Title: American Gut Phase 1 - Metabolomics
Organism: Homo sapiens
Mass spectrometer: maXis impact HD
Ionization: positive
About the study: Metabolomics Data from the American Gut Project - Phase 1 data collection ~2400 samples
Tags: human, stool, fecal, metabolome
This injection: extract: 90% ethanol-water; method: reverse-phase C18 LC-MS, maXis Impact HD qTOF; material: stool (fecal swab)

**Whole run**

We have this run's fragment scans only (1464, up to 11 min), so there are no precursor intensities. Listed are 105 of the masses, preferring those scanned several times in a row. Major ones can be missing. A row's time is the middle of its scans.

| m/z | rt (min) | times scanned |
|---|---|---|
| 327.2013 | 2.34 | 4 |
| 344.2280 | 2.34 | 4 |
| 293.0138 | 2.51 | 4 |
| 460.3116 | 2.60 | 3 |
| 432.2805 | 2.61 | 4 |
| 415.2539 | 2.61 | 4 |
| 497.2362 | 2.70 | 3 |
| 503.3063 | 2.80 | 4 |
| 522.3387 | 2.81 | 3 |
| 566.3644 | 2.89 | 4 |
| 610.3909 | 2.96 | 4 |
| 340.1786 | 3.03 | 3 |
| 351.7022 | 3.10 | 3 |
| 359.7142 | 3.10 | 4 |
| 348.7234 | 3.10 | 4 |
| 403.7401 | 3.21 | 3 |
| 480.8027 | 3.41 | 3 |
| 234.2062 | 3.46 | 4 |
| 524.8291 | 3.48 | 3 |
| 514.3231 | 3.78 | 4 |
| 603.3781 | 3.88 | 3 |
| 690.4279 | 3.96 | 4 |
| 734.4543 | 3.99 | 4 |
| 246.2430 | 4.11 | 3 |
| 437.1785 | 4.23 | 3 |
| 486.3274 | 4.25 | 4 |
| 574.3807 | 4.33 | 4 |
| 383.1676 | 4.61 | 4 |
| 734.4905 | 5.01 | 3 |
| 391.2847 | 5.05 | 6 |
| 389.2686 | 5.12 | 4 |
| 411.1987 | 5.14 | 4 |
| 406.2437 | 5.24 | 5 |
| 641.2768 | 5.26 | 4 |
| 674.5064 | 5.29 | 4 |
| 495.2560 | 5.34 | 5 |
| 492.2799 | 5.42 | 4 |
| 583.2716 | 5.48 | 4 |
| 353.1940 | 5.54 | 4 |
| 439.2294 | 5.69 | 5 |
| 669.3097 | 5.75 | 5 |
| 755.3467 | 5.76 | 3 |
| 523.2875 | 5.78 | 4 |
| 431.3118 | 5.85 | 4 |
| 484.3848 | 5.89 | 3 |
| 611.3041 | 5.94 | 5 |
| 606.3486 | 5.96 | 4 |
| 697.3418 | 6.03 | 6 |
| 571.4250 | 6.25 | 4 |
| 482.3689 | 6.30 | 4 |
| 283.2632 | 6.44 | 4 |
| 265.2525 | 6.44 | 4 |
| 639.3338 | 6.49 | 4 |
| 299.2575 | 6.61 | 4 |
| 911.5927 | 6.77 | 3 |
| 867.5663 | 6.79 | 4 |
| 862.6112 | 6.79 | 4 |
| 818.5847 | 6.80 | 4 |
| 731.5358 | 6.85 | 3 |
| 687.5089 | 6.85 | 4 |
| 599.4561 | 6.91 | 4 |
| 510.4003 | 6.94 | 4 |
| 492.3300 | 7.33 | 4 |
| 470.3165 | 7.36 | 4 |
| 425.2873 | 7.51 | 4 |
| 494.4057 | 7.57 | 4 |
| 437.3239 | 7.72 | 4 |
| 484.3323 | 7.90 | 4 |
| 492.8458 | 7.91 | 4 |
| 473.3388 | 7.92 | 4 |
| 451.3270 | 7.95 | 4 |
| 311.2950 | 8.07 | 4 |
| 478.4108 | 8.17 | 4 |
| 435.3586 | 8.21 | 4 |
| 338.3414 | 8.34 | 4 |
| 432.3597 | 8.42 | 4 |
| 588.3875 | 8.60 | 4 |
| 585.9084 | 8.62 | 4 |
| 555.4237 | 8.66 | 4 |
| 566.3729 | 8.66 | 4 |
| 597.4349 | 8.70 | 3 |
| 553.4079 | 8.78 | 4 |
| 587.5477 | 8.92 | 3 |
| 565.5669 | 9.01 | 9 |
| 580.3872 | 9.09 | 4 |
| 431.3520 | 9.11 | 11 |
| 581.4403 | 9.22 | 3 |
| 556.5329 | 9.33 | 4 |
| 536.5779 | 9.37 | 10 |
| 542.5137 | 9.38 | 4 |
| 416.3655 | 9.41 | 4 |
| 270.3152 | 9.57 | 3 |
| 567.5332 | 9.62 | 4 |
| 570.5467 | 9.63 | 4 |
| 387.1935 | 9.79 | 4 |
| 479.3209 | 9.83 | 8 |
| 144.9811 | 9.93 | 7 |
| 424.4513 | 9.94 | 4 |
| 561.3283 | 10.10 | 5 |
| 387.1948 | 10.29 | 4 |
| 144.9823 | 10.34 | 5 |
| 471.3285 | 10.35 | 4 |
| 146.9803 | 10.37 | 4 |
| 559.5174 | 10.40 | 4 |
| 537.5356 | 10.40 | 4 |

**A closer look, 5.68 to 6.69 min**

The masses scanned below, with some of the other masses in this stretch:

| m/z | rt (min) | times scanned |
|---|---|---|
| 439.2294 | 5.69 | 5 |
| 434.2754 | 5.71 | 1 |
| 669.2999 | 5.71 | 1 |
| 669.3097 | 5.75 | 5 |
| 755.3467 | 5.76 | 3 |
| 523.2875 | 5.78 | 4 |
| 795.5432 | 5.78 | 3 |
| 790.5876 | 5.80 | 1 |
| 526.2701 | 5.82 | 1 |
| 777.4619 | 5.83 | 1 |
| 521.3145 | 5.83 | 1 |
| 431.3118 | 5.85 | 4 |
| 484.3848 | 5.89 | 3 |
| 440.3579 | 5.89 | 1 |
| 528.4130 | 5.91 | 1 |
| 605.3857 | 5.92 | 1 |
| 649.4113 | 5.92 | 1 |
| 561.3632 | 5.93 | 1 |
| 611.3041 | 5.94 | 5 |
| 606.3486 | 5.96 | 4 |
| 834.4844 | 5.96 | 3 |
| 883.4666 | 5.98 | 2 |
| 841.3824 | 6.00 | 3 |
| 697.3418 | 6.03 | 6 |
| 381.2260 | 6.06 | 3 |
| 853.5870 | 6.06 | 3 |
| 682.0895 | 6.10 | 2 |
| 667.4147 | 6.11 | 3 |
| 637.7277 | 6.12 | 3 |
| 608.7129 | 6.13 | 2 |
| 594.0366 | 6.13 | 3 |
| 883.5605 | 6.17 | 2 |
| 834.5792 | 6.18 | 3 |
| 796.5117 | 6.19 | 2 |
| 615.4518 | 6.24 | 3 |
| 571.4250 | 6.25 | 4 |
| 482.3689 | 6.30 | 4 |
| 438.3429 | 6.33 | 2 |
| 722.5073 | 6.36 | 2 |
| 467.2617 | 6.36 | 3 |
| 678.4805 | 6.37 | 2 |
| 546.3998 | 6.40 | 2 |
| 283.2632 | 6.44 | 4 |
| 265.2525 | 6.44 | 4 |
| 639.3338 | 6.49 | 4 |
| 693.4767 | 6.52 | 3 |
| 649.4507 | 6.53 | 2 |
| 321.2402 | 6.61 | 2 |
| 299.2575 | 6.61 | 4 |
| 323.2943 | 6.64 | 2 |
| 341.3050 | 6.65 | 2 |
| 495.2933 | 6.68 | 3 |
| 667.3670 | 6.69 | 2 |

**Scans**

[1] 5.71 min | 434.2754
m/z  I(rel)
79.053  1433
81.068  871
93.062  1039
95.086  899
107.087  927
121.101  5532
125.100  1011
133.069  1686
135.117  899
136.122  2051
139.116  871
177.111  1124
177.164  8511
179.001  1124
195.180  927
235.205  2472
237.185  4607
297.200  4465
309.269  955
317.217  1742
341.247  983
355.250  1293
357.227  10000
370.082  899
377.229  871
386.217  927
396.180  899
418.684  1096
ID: The ion is C21H40NO8+. A better scan would help confirm this. Estimated probability 0.94.
Fragment ions:
386.217: C19H32NO7+
357.227: C19H33O6+ (loss of C2H7NO2)
237.185: C15H25O2+
235.205: C16H27O+
177.164: C13H21+
177.111: C8H17O4+
135.117: C10H15+
121.101: C9H13+
95.086: C7H11+
79.053: C6H7+

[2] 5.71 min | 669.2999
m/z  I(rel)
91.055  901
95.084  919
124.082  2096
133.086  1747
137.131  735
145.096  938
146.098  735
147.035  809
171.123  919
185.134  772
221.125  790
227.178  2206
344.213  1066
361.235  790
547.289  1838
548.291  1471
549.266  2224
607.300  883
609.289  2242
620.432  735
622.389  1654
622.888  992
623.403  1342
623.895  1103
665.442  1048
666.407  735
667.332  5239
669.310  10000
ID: By mass alone: 145.096 C6H13N2O2+, 133.086 C6H13O3+, 91.055 C7H7+.

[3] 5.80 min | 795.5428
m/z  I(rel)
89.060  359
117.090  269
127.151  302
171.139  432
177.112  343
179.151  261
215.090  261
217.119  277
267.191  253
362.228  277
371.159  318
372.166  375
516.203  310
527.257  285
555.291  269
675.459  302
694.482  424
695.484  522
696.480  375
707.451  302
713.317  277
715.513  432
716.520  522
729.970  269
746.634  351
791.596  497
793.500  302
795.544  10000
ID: Best ion formula, uncertain: C39H80NaO14+. Another ion of the same compound would help confirm this.

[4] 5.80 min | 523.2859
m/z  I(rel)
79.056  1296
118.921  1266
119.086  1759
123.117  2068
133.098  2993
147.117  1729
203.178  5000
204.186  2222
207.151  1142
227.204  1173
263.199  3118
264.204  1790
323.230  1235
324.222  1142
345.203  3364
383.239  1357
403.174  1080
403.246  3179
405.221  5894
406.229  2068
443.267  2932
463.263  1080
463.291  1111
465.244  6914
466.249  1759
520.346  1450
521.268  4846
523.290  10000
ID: Best ion formula, uncertain: C26H44NaO9+. A better scan would help confirm this.

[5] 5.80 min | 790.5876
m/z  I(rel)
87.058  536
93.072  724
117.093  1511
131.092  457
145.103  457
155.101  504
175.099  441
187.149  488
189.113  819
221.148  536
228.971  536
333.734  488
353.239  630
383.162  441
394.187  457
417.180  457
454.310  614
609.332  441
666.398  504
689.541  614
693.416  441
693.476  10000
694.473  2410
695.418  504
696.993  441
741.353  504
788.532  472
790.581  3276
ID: Best ion formula, uncertain: C39H84NO14+. Another ion of the same compound would help confirm this. Some main peaks are unassigned, so the spectrum may be mixed.

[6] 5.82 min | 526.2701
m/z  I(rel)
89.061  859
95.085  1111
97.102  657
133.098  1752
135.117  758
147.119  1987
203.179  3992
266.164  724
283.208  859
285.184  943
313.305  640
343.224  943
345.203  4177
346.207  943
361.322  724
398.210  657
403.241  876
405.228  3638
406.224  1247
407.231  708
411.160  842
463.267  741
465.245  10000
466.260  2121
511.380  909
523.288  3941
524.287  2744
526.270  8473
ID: By mass alone: 135.117 C10H15+, 97.102 C7H13+, 95.085 C7H11+.

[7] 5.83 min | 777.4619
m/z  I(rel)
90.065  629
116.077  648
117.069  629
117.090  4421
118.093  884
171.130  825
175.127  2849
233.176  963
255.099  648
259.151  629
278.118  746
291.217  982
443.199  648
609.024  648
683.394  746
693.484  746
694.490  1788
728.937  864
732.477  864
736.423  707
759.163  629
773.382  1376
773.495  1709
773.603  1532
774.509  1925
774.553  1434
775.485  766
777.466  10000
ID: By mass alone: 117.069 C9H9+.

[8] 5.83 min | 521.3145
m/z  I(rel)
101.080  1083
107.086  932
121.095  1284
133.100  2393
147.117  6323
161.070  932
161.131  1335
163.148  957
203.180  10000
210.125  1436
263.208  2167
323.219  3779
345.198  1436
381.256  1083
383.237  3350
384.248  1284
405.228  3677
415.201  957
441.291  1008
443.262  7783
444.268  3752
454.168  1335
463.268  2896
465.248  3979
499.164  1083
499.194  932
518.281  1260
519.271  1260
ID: Best ion formula, uncertain: C25H46NO10+. The selected precursor is its M+1 isotope peak. Estimated probability 0.71.

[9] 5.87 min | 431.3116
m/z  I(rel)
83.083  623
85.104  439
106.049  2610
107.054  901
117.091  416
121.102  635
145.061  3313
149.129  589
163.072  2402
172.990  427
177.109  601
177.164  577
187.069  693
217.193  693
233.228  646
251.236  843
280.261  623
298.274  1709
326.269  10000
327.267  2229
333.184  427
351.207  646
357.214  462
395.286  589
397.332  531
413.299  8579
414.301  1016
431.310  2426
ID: C22H43N2O6+; most likely C22H42N2O6 as [M+H]+. No structure assigned. Estimated probability 0.96.
Candidates for C22H42N2O6 [M+H]+, with the chance of each:
0.46 N-3-hydroxy-13-methyl-hexadecanoyl glycyl-serine, CC(C)CCCCCCCCCCCC(O)CC(=O)NCC(=O)NC(CO)C(=O)O
0.04 CCCCCCCCCCCCCCC(O)CC(=O)NCC(=O)NC(CO)C(=O)O (in silico)
0.50 other
Fragment ions:
431.310: precursor
413.299: C22H41N2O5+ (loss of H2O)
326.269: C19H36NO3+
298.274: C18H36NO2+
251.236: C17H31O+
177.164: C13H21+
149.129: C6H17N2O2+
145.061: C5H9N2O3+
117.091: C6H13O2+
106.049: C3H8NO3+

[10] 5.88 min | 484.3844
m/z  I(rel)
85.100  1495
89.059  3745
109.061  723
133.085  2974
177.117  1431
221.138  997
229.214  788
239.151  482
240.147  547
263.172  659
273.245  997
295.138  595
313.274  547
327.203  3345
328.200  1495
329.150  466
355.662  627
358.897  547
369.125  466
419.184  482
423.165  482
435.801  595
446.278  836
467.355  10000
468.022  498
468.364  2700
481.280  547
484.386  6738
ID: C24H54NO8+; most likely C24H50O8 as [M+NH4]+. No structure assigned. A better scan would help confirm this. Estimated probability 0.70.
Candidates for C24H50O8 [M+NH4]+, with the chance of each:
0.24 CCCCCCCCCCOCCOCCOCCOCCOCCOCCOCCO
0.04 CCCCCCCCCCC(O)COCCOCCOCCOCCOCCOCCO
0.72 other
Fragment ions:
484.386: precursor
467.355: C24H51O8+ (loss of NH3)
221.138: C10H21O5+
133.085: C6H13O3+
89.059: C4H9O2+
85.100: C6H13+

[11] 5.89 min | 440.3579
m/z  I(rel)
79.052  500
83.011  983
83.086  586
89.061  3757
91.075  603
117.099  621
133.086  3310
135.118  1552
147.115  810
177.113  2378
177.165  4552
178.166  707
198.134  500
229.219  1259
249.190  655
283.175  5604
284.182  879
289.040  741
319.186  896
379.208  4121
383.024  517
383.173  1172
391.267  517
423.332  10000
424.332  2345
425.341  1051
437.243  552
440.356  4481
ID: C22H50NO7+; most likely C22H46O7 as [M+NH4]+. No structure assigned. Estimated probability 0.92. Likely class: Organooxygen compounds. A better scan would help confirm this.
Candidates for C22H46O7 [M+NH4]+, with the chance of each:
0.37 CCCCCCCCCCOCCOCCOCCOCCOCCOCCO
0.04 CCCCCCCCC(C)OCCOCCOCCOCCOCCOCCO (in silico)
0.04 CCCCCC(CCC)COCCOCCOCCOCCOCCOCCO
0.55 other
Fragment ions:
440.356: precursor
423.332: C22H47O7+ (loss of NH3)
283.175: C12H27O7+
177.113: C8H17O4+
133.086: C6H13O3+
91.075: C4H11O2+
83.086: C6H11+

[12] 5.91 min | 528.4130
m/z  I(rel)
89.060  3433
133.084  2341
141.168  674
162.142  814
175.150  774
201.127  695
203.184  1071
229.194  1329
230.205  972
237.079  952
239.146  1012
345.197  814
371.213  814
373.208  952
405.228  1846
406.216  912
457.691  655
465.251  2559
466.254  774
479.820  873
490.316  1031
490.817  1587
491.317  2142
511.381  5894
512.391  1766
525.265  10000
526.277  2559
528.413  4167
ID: The ion is C26H58NO9+. A better scan would help confirm this. Some main peaks are unassigned, so the spectrum may be mixed.

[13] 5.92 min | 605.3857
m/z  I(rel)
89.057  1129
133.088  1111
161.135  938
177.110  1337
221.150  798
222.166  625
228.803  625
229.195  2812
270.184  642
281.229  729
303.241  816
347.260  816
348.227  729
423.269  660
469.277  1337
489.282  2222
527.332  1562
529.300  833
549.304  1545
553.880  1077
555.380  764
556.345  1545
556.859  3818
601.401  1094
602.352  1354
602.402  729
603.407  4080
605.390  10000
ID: The ion is C29H58NaO11+. Another ion of the same compound would help confirm this. Some main peaks are unassigned, so the spectrum may be mixed.

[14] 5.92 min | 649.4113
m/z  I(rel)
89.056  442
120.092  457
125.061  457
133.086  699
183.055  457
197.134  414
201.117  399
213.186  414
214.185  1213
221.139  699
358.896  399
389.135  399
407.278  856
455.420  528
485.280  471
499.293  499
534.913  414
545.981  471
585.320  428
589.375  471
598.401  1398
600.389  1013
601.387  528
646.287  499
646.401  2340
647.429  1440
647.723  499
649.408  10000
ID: The ion is C31H62NaO12+. Another ion of the same compound would help confirm this.

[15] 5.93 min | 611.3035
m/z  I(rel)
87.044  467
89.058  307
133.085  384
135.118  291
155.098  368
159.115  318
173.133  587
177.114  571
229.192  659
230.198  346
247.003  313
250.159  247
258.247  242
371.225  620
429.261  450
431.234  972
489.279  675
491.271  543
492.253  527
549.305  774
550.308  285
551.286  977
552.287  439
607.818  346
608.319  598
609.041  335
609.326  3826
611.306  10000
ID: Best ion formula, uncertain: C29H48NaO12+. A better scan would help confirm this. Estimated probability 0.86.
Fragment ions:
611.306: precursor
551.286: C29H43O10+
549.305: C28H46NaO9+ (loss of CH2O3)
489.279: C26H42NaO7+
371.225: C16H35O9+
173.133: C13H17+
133.085: C6H13O3+
87.044: C4H7O2+

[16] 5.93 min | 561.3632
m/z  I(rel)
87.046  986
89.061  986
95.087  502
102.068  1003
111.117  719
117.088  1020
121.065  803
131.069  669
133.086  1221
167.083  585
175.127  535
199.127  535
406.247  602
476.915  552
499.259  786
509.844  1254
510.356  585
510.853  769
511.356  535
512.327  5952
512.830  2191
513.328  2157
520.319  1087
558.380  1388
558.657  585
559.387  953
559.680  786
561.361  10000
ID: Best ion formula, uncertain: C27H54NaO10+. Another ion of the same compound would help confirm this.

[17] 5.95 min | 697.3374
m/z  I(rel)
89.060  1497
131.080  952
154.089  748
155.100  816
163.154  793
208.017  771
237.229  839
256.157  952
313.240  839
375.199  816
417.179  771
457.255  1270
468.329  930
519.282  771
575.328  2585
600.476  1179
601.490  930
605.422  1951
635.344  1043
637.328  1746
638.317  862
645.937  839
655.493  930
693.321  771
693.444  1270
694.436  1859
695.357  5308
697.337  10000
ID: Best ion formula, uncertain: C33H54NaO14+. A better scan would help confirm this.

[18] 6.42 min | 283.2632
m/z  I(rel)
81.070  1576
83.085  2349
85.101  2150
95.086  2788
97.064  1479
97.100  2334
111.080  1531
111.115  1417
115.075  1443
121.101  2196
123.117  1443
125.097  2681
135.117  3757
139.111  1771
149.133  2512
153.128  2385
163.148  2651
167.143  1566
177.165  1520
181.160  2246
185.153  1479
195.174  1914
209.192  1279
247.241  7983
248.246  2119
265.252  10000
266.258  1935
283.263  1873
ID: The ion is C18H35O2+. Estimated probability 1.00.
Fragment ions:
283.263: precursor
265.252: C18H33O+ (loss of H2O)
247.241: C18H31+ (loss of 2 H2O)
195.174: C13H23O+ (loss of C5H12O)
185.153: C11H21O2+ (loss of C7H14)
167.143: C11H19O+
153.128: C10H17O+
149.133: C11H17+
139.111: C9H15O+
135.117: C10H15+
123.117: C9H15+
121.101: C9H13+
115.075: C6H11O2+
111.080: C7H11O+
97.100: C7H13+
97.064: C6H9O+
95.086: C7H11+
85.101: C6H13+
83.085: C6H11+
81.070: C6H9+

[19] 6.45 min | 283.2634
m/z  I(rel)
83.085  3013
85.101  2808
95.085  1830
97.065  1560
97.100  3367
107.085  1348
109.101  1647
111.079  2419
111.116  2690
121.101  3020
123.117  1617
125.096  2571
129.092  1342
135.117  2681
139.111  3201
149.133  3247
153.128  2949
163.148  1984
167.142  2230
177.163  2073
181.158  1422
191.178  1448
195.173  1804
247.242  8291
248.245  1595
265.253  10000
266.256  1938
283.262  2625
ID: The ion is C18H35O2+. Estimated probability 1.00.
Fragment ions:
283.262: precursor
265.253: C18H33O+ (loss of H2O)
247.242: C18H31+ (loss of 2 H2O)
181.158: C12H21O+
167.142: C11H19O+
153.128: C10H17O+
149.133: C11H17+
139.111: C9H15O+
135.117: C10H15+
129.092: C7H13O2+
125.096: C8H13O+
123.117: C9H15+
121.101: C9H13+
111.116: C8H15+
111.079: C7H11O+
109.101: C8H13+
107.085: C8H11+
97.100: C7H13+
97.065: C6H9O+
95.085: C7H11+
85.101: C6H13+
83.085: C6H11+

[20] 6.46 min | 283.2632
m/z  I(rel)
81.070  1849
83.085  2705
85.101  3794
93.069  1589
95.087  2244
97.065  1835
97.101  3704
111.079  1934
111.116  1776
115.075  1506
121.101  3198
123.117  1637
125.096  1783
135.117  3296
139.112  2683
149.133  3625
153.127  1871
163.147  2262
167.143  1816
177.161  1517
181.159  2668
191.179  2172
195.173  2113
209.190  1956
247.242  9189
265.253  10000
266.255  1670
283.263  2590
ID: The ion is C18H35O2+. Estimated probability 1.00.
Fragment ions:
283.263: precursor
265.253: C18H33O+ (loss of H2O)
247.242: C18H31+ (loss of 2 H2O)
209.190: C14H25O+ (loss of C4H10O)
195.173: C13H23O+ (loss of C5H12O)
181.159: C12H21O+
167.143: C11H19O+
153.127: C10H17O+
149.133: C11H17+
139.112: C9H15O+
135.117: C10H15+
125.096: C8H13O+
123.117: C9H15+
121.101: C9H13+
115.075: C6H11O2+
111.116: C8H15+
111.079: C7H11O+
97.101: C7H13+
97.065: C6H9O+
93.069: C7H9+
85.101: C6H13+
83.085: C6H11+
81.070: C6H9+

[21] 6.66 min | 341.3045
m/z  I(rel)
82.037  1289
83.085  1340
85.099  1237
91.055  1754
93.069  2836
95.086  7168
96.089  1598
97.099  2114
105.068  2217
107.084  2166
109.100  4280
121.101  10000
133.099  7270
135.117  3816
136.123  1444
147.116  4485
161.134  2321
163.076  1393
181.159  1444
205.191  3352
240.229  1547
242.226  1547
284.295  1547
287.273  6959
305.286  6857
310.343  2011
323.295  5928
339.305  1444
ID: C21H41O3+; most likely C21H40O3 as [M+H]+. No structure assigned. Estimated probability 0.90.
Candidates for C21H40O3 [M+H]+, with the chance of each:
0.26 henicosa-12,15-diene-1,2,4-triol, CCCCCC=CCC=CCCCCCCCC(O)CC(O)CO
0.05 henicosa-12,15-diene-1,2,3-triol, CCCCCC=CCC=CCCCCCCCCC(O)C(O)CO
0.69 other
Fragment ions:
323.295: C21H39O2+ (loss of H2O)
287.273: C21H35+ (loss of 3 H2O)
181.159: C12H21O+
147.116: C11H15+
135.117: C10H15+
121.101: C9H13+
109.100: C8H13+
95.086: C7H11+
93.069: C7H9+
91.055: C7H7+
83.085: C6H11+

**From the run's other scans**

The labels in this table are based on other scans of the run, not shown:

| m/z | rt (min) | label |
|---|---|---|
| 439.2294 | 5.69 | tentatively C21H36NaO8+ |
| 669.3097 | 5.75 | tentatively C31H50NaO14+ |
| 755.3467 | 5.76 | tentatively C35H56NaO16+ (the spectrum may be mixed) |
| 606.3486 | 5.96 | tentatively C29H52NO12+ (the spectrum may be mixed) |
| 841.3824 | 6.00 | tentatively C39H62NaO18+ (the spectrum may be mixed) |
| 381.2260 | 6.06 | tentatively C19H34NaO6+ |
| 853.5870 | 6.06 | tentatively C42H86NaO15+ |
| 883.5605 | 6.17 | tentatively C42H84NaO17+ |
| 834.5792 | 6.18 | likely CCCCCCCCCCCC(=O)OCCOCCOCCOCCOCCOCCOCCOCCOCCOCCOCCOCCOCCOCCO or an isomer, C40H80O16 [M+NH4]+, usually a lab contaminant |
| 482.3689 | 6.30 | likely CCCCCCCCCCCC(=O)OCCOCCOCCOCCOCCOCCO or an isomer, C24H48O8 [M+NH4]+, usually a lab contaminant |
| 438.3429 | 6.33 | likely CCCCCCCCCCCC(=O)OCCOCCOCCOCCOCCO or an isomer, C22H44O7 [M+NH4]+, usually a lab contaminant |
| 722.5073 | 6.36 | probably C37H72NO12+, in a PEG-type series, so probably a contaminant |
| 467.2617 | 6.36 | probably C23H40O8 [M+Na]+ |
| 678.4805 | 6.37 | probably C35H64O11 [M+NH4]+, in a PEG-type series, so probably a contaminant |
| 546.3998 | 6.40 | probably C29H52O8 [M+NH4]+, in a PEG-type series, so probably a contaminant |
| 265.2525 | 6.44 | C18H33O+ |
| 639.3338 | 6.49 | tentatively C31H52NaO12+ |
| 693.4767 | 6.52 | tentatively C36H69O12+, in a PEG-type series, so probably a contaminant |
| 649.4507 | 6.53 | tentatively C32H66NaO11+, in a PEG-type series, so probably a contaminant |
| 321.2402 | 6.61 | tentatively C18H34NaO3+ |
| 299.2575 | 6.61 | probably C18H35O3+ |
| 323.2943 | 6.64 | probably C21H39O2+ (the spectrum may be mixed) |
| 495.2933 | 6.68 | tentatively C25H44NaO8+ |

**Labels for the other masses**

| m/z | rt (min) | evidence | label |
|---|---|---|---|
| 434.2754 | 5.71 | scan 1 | probably C21H40NO8+ |
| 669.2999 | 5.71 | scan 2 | unknown |
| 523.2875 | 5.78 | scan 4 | tentatively C26H44NaO9+ |
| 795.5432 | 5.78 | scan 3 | tentatively C39H80NaO14+ |
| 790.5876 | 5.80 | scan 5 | tentatively C39H84NO14+ (the spectrum may be mixed) |
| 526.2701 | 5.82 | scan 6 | unknown |
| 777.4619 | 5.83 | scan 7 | unknown |
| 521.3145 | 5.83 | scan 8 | perhaps an isotope peak of C25H46NO10+ |
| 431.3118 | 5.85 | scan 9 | probably C22H42N2O6 [M+H]+ |
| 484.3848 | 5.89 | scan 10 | probably C24H50O8 [M+NH4]+ |
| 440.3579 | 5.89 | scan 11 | probably C22H46O7 [M+NH4]+ |
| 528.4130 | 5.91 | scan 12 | probably C26H58NO9+ (the spectrum may be mixed) |
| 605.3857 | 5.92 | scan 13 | probably C29H58NaO11+ (the spectrum may be mixed) |
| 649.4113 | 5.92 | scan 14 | probably C31H62NaO12+ |
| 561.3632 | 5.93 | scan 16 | tentatively C27H54NaO10+ |
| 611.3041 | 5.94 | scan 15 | tentatively C29H48NaO12+ |
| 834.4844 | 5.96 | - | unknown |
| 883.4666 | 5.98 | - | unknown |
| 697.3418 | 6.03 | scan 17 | tentatively C33H54NaO14+ |
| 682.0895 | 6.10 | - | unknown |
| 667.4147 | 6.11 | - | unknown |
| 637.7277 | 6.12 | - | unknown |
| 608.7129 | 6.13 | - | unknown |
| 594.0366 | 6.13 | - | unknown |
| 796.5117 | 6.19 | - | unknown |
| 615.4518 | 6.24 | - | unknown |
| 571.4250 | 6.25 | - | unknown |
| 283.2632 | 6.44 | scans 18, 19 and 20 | C18H35O2+ |
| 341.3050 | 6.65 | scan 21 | probably C21H40O3 [M+H]+ |
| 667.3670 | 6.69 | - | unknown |